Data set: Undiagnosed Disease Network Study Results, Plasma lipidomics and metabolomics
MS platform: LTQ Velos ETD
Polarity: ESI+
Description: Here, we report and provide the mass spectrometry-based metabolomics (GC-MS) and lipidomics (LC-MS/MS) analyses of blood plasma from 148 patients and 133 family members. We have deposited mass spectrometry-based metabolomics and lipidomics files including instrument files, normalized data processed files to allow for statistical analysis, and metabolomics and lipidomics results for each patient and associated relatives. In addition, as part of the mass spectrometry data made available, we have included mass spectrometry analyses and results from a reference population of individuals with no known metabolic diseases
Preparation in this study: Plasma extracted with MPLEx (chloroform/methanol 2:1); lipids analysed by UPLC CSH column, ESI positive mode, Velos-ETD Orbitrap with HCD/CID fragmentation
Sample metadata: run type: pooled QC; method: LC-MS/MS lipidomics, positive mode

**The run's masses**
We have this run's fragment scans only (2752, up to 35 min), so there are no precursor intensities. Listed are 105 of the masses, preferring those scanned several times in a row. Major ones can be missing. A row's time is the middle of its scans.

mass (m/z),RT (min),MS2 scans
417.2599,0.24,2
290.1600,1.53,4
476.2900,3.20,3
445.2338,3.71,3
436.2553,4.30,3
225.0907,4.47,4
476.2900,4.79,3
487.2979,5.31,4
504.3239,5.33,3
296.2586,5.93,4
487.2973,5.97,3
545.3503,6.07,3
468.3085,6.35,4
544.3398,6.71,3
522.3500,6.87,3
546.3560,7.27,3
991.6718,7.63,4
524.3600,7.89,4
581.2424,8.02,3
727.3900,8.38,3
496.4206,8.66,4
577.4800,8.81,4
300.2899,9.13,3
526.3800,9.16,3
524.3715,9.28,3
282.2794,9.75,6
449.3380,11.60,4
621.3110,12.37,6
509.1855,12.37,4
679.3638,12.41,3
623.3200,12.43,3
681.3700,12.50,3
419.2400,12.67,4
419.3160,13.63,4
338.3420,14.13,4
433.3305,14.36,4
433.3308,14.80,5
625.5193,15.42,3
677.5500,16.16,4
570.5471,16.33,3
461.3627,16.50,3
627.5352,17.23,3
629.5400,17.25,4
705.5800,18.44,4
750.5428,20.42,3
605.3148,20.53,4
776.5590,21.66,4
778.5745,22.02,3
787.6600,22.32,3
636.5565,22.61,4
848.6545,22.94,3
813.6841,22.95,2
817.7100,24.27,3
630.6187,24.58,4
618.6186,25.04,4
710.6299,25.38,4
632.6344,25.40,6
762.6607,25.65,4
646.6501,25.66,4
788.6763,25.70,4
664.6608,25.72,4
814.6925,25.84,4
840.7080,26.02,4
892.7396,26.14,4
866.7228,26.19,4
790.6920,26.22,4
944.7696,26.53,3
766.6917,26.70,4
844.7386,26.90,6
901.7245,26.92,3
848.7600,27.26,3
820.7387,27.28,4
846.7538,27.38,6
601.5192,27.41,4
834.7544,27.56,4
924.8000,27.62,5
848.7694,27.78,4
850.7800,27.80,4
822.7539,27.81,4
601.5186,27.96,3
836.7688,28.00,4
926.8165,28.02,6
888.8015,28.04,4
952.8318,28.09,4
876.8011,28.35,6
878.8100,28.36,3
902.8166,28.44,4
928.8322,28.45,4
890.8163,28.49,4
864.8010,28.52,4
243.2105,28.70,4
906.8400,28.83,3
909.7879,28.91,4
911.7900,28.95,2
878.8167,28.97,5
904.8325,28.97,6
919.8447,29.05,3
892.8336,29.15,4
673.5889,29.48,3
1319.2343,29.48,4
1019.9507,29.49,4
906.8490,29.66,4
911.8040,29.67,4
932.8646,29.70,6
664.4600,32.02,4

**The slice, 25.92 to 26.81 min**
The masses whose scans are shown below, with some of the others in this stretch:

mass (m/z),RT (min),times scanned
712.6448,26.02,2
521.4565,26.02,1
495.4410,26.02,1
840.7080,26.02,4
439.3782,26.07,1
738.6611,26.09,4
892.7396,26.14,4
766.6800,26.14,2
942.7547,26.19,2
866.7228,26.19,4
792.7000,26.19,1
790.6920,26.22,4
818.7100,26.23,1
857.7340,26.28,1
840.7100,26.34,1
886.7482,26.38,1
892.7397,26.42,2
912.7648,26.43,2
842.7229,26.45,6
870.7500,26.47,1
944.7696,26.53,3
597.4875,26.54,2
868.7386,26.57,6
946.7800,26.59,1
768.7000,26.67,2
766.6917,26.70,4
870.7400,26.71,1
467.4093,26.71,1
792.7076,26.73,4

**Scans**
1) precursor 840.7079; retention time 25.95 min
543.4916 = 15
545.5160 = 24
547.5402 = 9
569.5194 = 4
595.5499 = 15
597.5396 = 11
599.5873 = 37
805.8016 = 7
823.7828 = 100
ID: Ion formula probably C53H94NO6+. This scan alone may not settle the call. Some main peaks are unassigned, so the spectrum may be mixed.

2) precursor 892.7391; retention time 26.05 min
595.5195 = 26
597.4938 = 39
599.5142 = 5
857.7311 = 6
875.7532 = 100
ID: Ion formula probably C57H98NO6+. Some main peaks are unassigned, so the spectrum may be mixed.

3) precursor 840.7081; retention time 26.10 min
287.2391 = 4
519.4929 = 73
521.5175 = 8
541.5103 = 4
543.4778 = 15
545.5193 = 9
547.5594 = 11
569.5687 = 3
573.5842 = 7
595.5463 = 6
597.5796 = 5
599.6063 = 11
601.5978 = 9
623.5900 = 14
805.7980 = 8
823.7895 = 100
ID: Ion formula probably C53H94NO6+.

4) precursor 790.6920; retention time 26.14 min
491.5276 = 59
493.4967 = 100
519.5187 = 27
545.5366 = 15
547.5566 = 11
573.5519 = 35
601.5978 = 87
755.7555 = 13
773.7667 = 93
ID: Ion formula probably C49H92NO6+. This scan alone may not settle the call.

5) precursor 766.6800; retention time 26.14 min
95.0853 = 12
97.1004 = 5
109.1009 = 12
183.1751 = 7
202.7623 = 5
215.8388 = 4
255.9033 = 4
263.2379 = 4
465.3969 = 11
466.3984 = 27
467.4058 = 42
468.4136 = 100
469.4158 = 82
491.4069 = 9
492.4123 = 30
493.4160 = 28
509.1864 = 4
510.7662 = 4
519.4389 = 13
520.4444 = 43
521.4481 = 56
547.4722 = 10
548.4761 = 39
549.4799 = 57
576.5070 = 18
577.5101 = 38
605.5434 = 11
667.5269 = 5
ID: Ion formula probably C47H90NO6+. What was isolated is the M+2 isotope of that ion.

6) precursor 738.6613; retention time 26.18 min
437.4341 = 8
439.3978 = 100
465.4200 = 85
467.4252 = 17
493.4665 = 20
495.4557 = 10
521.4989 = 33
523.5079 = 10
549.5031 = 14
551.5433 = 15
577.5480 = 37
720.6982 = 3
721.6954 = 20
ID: Ion formula C45H88NO6+; adduct and structure open. This scan alone may not settle the call.

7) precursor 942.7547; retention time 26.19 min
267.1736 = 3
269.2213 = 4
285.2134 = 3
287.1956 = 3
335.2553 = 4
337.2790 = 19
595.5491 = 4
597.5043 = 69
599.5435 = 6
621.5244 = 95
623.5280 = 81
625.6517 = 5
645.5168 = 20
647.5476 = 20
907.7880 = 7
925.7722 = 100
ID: Ion formula probably C61H100NO6+. (p = 0.85).
Peak formulas, by exact mass: 597.5043: C43H65O+ | 621.5244: C42H69O3+ | 623.5280: C41H69NO3+• | 625.6517: C41H85O3+ | 647.5476: C40H73NO5+•

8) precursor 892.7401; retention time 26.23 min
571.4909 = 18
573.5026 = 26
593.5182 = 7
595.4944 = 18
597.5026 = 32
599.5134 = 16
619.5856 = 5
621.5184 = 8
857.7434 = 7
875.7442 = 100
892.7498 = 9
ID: Ion formula probably C57H98NO6+.

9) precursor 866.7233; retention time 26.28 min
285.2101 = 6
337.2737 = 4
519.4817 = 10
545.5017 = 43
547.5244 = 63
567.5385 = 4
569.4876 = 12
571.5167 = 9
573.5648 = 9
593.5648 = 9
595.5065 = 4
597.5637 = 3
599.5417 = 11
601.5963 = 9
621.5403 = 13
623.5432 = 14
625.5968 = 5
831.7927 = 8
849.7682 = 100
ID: Ion formula probably C55H96NO6+.

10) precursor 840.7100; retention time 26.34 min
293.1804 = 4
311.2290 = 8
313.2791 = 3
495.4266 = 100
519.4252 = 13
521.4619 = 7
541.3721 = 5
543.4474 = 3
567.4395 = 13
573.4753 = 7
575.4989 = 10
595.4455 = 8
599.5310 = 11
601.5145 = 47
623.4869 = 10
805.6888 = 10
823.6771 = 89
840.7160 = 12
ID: Ion formula C53H94NO6+; adduct and structure open. This scan alone may not settle the call.

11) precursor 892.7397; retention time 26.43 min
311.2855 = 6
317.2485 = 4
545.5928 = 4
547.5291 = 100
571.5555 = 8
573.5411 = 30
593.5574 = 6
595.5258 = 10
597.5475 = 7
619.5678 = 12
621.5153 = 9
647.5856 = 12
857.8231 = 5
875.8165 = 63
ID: Ion formula probably C57H98NO6+. This scan alone may not settle the call.

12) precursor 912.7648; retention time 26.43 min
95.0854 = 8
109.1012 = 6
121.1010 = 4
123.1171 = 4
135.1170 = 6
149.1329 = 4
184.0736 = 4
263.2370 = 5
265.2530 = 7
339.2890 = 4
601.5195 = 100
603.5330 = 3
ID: Ion formula probably C57H102NO7+.
Peak formulas, by exact mass: 95.0854: C7H11+ | 109.1012: C8H13+ | 121.1010: C9H13+ | 123.1171: C9H15+ | 135.1170: C10H15+ | 263.2370: C18H31O+ | 265.2530: C18H33O+ | 601.5195: C39H69O4+

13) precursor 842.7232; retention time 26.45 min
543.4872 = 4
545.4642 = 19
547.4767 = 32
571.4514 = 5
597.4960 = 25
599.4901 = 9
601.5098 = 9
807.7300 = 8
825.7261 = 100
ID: Ion formula C53H96NO6+; adduct and structure open. This scan alone may not settle the call.

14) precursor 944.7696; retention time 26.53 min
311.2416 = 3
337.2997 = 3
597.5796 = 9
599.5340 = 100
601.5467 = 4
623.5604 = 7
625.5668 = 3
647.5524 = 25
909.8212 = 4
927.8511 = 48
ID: Ion formula C61H102NO6+; adduct and structure open.

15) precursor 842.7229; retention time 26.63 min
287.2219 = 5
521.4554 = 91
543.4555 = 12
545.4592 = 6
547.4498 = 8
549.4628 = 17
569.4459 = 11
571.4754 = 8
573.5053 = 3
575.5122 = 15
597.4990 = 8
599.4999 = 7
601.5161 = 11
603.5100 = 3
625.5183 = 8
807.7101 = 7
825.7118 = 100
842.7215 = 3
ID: Ion formula probably C53H96NO6+. Some main peaks are unassigned, so the spectrum may be mixed.

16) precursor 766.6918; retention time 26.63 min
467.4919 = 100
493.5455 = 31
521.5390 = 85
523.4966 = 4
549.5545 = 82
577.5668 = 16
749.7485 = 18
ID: Ion formula probably C47H92NO6+. This scan alone may not settle the call.

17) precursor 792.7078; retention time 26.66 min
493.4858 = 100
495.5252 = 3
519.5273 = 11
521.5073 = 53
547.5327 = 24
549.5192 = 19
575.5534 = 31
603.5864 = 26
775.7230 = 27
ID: Ion formula probably C49H94NO6+. This scan alone may not settle the call.

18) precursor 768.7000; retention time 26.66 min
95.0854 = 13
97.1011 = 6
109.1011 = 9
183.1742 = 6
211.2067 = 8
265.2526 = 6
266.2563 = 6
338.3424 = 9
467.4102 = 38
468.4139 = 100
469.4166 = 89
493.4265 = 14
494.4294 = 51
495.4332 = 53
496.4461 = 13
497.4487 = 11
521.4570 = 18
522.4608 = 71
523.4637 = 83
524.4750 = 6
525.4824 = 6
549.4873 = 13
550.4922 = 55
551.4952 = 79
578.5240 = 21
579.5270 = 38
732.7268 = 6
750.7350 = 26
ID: Ion formula probably C47H92NO6+. What was isolated is the M+2 isotope of that ion.

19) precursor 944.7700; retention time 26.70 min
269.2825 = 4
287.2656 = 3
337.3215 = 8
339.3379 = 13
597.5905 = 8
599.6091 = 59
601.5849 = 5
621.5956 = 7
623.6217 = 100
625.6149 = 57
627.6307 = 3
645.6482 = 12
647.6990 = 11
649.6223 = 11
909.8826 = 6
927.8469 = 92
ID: Ion formula C61H102NO6+; adduct and structure open. This scan alone may not settle the call.

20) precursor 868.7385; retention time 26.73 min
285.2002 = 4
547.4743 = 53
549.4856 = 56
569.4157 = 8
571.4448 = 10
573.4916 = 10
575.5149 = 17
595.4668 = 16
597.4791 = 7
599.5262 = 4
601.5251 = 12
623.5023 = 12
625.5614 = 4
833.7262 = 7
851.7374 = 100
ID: Ion formula C55H98NO6+; adduct and structure open. (p = 0.98). Likely class: Glycerolipids. This scan alone may not settle the call.
Peak formulas, by exact mass: 547.4743: C35H63O4+ | 623.5023: C41H67O4+ | 851.7374: C55H97NO5+•

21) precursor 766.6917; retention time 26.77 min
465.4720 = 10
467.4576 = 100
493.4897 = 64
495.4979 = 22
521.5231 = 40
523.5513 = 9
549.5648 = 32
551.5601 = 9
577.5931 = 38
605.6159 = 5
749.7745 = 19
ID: Ion formula C47H92NO6+; adduct and structure open. This scan alone may not settle the call.

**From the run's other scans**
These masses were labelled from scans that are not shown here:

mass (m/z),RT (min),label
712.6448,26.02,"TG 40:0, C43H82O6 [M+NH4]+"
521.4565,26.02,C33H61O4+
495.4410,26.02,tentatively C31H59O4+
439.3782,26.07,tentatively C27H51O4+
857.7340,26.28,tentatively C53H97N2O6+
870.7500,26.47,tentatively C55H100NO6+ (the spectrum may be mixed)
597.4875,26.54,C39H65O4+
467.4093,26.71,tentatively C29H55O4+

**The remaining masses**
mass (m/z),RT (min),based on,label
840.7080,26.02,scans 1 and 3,tentatively C53H94NO6+ (the spectrum may be mixed)
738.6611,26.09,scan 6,probably C45H88NO6+
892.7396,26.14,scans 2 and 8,tentatively C57H98NO6+ (the spectrum may be mixed)
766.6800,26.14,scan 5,perhaps an isotope peak of C47H90NO6+
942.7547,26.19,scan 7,tentatively C61H100NO6+
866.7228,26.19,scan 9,tentatively C55H96NO6+
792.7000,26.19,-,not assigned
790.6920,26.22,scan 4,tentatively C49H92NO6+
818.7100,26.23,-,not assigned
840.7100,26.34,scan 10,probably C53H94NO6+
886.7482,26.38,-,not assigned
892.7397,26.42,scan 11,tentatively C57H98NO6+
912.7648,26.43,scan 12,tentatively C57H102NO7+
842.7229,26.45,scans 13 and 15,probably C53H96NO6+
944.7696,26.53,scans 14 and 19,probably C61H102NO6+
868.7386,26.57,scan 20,probably C55H98NO6+
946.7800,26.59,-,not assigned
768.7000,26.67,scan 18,perhaps an isotope peak of C47H92NO6+
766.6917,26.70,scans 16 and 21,tentatively C47H92NO6+
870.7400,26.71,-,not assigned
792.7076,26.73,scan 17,tentatively C49H94NO6+